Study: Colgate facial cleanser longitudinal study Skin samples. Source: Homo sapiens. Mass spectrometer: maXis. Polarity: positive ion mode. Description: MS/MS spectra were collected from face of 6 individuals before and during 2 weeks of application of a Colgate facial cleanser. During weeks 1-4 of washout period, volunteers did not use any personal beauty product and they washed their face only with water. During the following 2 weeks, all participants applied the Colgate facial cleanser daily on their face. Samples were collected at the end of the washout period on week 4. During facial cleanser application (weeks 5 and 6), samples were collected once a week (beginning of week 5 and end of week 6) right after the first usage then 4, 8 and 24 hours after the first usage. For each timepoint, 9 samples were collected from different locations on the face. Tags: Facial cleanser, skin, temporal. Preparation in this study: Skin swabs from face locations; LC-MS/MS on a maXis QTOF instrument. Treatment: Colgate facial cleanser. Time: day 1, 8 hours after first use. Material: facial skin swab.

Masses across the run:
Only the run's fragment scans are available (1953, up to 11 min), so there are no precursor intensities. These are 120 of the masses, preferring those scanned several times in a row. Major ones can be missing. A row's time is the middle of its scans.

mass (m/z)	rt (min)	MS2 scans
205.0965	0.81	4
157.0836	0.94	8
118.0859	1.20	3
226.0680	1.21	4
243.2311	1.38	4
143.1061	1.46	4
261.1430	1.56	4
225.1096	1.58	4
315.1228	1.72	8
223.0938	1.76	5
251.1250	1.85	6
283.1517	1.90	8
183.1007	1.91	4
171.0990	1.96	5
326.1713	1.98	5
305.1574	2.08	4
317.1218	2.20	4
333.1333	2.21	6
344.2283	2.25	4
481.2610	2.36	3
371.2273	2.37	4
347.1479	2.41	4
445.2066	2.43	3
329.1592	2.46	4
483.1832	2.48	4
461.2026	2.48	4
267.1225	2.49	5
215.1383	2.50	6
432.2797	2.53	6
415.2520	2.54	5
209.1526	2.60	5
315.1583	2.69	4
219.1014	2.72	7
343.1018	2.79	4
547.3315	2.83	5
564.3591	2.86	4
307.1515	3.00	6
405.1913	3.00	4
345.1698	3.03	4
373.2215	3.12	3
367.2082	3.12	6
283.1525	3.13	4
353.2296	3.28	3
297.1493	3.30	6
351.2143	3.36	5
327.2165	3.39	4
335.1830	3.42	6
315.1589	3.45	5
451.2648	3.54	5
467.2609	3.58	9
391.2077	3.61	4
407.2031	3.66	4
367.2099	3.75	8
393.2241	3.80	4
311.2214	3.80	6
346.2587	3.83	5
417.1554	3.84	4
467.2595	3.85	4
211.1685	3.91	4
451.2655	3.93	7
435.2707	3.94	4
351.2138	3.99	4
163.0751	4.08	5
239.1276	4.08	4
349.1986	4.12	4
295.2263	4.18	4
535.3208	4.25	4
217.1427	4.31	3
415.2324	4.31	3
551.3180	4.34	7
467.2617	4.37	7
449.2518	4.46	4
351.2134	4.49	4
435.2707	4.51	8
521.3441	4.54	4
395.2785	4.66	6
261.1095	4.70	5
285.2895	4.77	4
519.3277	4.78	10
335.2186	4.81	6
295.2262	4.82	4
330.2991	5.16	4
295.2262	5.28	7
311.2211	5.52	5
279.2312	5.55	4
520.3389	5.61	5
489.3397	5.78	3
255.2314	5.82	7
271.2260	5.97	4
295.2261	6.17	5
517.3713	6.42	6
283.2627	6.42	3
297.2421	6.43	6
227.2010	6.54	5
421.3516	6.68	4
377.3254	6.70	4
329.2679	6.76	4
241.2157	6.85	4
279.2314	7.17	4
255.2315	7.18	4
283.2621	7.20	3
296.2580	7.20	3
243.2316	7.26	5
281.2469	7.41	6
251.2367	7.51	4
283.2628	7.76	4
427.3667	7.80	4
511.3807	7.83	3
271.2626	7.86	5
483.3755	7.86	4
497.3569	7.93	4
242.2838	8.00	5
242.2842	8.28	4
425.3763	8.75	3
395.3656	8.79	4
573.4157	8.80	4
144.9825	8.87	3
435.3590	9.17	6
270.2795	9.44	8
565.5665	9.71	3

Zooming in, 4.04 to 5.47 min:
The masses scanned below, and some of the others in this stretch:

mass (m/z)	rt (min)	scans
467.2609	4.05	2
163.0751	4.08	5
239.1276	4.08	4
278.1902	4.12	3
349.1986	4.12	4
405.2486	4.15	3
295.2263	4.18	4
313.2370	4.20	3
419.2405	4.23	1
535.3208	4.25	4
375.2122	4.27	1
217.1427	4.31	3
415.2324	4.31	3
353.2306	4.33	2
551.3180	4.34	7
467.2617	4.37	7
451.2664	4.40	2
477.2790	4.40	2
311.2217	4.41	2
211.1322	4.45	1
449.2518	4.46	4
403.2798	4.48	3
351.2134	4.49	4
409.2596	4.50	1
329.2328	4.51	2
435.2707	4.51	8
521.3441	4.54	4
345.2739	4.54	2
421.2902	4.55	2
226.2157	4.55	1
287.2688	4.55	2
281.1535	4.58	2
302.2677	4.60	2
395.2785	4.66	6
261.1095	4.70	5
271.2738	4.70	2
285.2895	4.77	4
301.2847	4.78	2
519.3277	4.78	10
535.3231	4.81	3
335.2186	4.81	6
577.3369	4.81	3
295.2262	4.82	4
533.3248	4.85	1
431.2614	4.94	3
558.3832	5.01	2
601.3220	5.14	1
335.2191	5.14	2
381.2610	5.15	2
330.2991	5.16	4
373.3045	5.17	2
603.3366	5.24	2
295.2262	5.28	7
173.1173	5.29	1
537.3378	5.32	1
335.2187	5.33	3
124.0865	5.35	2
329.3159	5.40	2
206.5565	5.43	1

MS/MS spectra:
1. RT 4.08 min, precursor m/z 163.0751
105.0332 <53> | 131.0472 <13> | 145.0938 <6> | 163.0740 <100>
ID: Composition C10H11O2+; not identified further. Possibly formed in the source. Confidence 1.00.
Peak formulas, by exact mass:
m/z 163.0740 C10H11O2+ (precursor)
m/z 105.0332 C7H5O+ (C3H6O lost)

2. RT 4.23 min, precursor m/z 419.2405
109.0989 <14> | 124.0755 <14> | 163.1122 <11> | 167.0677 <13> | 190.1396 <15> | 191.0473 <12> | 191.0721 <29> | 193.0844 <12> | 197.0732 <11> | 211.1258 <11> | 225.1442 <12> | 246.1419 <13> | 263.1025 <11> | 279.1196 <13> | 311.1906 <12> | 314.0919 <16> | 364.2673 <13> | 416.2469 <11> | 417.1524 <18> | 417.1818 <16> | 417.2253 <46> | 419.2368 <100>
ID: Small ions: 163.1122 C11H15O+.

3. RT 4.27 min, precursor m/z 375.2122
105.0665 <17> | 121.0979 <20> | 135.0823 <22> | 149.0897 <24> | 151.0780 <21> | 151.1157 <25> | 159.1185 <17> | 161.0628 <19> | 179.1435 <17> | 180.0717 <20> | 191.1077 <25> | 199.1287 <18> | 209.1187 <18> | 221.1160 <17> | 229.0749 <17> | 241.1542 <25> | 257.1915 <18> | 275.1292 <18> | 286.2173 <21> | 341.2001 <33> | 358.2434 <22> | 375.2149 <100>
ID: Ion formula probably C20H32NaO5+. This ion alone may not settle the call. Some main peaks are unassigned, so the spectrum may be mixed.

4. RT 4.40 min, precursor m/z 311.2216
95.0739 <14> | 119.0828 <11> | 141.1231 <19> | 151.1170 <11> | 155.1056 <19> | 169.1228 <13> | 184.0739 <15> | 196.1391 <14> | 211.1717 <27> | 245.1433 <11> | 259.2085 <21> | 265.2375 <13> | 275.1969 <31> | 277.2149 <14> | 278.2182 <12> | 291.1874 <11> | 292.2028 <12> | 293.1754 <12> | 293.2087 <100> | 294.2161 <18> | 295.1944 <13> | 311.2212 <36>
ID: Ion formula probably C18H31O4+.

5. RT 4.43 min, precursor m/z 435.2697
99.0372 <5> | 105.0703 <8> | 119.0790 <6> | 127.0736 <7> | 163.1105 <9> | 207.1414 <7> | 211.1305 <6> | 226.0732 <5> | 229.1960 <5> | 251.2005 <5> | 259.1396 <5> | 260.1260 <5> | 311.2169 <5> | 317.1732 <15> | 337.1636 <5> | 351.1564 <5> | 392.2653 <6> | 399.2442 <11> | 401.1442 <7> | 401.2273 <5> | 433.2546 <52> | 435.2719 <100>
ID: Ion formula probably C25H39O6+. This scan alone may not settle the call.

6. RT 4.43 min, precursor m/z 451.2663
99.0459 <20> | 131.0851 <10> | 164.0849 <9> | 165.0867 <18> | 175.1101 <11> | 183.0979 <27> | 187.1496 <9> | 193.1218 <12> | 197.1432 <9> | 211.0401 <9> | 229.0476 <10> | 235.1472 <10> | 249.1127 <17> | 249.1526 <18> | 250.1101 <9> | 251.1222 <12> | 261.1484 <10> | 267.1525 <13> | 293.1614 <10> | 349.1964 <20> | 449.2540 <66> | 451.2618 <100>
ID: Small ions: 131.0851 C10H11+.

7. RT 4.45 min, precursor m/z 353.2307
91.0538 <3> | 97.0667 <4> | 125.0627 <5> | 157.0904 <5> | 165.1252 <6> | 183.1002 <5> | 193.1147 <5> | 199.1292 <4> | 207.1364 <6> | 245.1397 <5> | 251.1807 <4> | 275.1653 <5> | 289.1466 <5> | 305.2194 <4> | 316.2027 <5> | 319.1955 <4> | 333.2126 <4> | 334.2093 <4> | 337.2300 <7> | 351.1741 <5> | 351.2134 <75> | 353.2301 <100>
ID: Ion formula probably C20H33O5+. This spectrum alone may not be enough to confirm it.

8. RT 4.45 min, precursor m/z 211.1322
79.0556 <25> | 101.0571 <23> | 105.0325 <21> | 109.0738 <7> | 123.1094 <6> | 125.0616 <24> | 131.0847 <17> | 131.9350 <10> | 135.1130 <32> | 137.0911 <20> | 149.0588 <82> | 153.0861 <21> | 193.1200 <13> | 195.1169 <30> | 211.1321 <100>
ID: Ion formula probably C12H19O3+.

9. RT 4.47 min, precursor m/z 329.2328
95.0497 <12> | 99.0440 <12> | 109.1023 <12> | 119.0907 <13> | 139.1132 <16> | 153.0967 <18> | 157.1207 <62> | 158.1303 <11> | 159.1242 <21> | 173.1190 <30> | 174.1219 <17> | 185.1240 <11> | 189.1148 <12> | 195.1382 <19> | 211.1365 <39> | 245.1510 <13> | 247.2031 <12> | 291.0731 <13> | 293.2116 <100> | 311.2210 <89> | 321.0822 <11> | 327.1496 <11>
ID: Ion formula probably C18H33O5+.

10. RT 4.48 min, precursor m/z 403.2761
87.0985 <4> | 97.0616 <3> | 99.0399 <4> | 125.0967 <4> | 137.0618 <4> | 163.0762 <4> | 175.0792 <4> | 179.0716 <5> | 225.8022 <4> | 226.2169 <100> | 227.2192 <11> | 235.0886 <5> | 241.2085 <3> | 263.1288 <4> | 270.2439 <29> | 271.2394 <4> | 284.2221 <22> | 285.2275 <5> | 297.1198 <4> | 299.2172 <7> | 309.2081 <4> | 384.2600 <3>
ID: Ion formula probably C20H39N2O6+. This scan alone may not settle the call. Confidence 0.69.
Chance of each structure for C20H38N2O6 [M+H]+:
CCCCCCCCCCCC(=O)NCCN(CCOCC(=O)O)CC(=O)O, p=0.34
something else, p=0.66
Peak formulas, by exact mass:
m/z 284.2221 C16H30NO3+ (C4H9NO3 lost)
m/z 271.2394 C15H31N2O2+ (C5H8O4 lost)
m/z 270.2439 C16H32NO2+ (C4H7NO4 lost)
m/z 226.2169 C14H28NO+ (C6H11NO5 lost)

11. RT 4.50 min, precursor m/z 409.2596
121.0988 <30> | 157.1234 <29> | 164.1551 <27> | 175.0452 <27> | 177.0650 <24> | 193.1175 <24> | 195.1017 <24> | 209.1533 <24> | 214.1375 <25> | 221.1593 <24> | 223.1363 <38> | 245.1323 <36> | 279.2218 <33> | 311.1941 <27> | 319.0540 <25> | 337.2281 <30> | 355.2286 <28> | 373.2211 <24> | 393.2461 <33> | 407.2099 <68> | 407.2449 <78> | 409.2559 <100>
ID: Ion formula probably C23H37O6+. This scan alone may not settle the call. Some main peaks are unassigned, so the spectrum may be mixed.

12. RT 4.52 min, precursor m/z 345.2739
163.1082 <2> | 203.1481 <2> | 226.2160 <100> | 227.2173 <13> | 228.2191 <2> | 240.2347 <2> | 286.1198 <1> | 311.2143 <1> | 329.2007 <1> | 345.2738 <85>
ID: Likely CCCCCCCCCCCC(=O)NCCN(CCO)CC(=O)O or a close isomer (C18H36N2O4, [M+H]+). Confidence 0.70. Likely class: Carboxylic acids and derivatives.
Peak formulas, by exact mass:
m/z 345.2738 C18H37N2O4+ (precursor)
m/z 226.2160 C14H28NO+ (C4H9NO3 lost)

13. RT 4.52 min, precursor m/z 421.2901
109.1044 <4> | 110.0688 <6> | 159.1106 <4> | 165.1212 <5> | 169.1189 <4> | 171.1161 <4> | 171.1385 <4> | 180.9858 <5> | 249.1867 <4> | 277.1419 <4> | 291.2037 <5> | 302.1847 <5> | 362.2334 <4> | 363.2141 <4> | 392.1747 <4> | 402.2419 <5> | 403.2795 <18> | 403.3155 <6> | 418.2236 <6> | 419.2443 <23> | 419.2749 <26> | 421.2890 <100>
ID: Ion formula probably C20H41N2O7+. This ion alone may not settle the call.

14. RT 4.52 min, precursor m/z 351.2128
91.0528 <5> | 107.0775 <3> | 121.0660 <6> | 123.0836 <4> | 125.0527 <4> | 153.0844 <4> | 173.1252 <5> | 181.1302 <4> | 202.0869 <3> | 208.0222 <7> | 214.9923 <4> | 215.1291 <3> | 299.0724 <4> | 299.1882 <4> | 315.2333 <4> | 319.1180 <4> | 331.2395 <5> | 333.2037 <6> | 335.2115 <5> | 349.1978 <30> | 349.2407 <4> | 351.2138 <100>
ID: Ion formula probably C20H31O5+. This scan alone may not settle the call.

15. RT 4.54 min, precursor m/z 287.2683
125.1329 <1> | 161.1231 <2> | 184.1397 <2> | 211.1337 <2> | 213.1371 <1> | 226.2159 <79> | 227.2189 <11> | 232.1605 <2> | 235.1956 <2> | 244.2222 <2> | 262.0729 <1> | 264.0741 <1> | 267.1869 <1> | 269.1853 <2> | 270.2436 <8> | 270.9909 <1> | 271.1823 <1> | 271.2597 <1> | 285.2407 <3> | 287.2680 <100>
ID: Ion formula probably C16H35N2O2+. This scan alone may not settle the call. Confidence 0.79.
Peak formulas, by exact mass:
m/z 287.2680 C16H35N2O2+ (precursor)
m/z 270.2436 C16H32NO2+ (NH3 lost)
m/z 226.2159 C14H28NO+ (C2H7NO lost)

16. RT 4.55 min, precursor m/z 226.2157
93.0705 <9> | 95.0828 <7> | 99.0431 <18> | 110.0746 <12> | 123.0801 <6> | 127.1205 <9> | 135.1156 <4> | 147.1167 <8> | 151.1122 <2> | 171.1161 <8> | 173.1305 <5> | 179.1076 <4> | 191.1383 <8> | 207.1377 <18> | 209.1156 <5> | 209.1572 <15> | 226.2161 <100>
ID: Ion formula probably C14H28NO+. This scan alone may not settle the call.

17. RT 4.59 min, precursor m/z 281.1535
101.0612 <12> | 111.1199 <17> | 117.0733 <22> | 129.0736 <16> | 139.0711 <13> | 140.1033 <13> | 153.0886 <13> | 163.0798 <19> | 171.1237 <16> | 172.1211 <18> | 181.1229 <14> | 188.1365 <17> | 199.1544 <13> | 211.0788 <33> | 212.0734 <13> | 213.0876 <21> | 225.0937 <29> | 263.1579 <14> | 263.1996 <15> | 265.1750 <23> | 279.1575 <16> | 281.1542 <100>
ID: Composition C19H21O2+; not identified further. This scan alone may not settle the call. Some main peaks are unassigned, so the spectrum may be mixed.

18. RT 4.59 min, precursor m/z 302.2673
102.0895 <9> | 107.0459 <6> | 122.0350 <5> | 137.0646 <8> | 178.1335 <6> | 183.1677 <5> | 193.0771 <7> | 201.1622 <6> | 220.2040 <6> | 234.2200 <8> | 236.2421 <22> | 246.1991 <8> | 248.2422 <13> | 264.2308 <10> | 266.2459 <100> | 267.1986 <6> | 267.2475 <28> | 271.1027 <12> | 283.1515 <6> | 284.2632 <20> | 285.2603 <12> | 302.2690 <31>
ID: Ion formula probably C17H36NO3+. This scan alone may not settle the call.

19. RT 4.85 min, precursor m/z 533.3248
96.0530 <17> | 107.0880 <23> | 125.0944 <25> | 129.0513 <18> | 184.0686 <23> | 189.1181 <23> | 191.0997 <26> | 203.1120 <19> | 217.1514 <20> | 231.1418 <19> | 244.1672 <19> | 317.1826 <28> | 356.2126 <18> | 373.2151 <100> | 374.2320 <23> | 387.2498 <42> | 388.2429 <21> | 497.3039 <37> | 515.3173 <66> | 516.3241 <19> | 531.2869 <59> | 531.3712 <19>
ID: Losses from the precursor: H2O to 515.3173, 2 H2O to 497.3039.

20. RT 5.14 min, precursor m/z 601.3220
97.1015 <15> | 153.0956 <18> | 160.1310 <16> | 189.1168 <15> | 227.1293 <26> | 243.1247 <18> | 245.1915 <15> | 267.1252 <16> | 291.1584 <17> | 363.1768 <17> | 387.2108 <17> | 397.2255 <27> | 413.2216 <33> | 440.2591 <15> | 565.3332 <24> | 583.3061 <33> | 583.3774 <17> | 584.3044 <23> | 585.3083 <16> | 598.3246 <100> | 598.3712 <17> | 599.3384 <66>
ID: Small ions: 97.1015 C7H13+.

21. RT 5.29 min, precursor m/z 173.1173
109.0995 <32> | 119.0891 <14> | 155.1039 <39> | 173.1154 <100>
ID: Ion formula probably C9H17O3+. This scan alone may not settle the call.

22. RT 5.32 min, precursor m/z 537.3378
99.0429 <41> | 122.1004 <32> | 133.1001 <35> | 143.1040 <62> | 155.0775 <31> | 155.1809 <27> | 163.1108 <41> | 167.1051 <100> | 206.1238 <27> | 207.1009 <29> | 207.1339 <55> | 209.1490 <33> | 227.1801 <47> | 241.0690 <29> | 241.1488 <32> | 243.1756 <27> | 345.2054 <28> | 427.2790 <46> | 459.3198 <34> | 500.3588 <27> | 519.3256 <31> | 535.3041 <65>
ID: Losses from the precursor: H2O to 519.3256.

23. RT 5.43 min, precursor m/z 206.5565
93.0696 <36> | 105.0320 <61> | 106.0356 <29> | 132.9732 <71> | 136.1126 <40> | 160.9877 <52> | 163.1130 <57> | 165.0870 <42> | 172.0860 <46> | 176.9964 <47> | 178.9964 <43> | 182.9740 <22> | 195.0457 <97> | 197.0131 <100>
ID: Not annotated.

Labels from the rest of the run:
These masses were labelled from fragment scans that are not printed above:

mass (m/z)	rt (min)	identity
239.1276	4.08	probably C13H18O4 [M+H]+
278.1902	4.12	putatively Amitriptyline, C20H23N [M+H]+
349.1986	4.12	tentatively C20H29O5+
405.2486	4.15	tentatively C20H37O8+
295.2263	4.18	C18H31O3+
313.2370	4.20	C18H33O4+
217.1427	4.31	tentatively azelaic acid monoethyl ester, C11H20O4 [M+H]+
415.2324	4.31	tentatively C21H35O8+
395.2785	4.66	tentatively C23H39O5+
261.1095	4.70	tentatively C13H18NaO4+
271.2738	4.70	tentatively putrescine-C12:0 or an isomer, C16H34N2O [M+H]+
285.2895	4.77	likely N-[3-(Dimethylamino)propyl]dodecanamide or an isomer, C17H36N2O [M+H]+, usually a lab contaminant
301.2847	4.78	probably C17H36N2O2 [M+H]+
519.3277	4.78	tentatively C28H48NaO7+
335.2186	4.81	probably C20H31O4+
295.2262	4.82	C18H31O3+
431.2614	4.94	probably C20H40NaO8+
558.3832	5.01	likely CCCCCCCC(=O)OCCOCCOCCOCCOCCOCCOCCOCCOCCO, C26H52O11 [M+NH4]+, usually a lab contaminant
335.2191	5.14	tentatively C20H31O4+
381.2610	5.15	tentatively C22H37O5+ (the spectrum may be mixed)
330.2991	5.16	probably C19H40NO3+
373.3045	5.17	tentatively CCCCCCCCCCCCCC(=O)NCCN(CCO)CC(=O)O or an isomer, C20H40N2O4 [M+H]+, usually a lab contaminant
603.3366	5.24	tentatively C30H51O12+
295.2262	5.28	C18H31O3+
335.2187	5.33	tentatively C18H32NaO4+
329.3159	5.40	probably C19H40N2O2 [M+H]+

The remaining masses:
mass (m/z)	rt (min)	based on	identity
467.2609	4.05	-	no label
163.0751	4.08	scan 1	C10H11O2+
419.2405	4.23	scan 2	no label
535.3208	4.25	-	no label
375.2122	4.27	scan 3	tentatively C20H32NaO5+ (the spectrum may be mixed)
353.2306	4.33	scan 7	tentatively C20H33O5+
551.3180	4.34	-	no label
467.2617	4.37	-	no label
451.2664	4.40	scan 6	no label
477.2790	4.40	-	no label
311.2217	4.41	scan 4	tentatively C18H31O4+
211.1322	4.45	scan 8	tentatively C12H19O3+
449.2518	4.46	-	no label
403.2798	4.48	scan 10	tentatively C20H39N2O6+
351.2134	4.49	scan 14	tentatively C20H31O5+
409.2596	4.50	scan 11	tentatively C23H37O6+ (the spectrum may be mixed)
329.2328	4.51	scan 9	tentatively C18H33O5+
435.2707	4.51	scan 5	tentatively C25H39O6+
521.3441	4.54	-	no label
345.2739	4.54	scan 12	likely CCCCCCCCCCCC(=O)NCCN(CCO)CC(=O)O or an isomer, C18H36N2O4 [M+H]+, usually a lab contaminant
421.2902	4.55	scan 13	tentatively C20H41N2O7+
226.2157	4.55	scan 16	tentatively C14H28NO+
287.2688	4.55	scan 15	tentatively C16H35N2O2+
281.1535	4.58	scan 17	probably C19H21O2+ (the spectrum may be mixed)
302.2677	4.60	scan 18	tentatively C17H36NO3+
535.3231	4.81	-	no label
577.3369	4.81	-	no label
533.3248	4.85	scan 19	no label
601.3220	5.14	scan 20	no label
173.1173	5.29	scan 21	tentatively C9H17O3+
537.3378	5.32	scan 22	no label
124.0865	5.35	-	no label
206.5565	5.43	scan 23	no label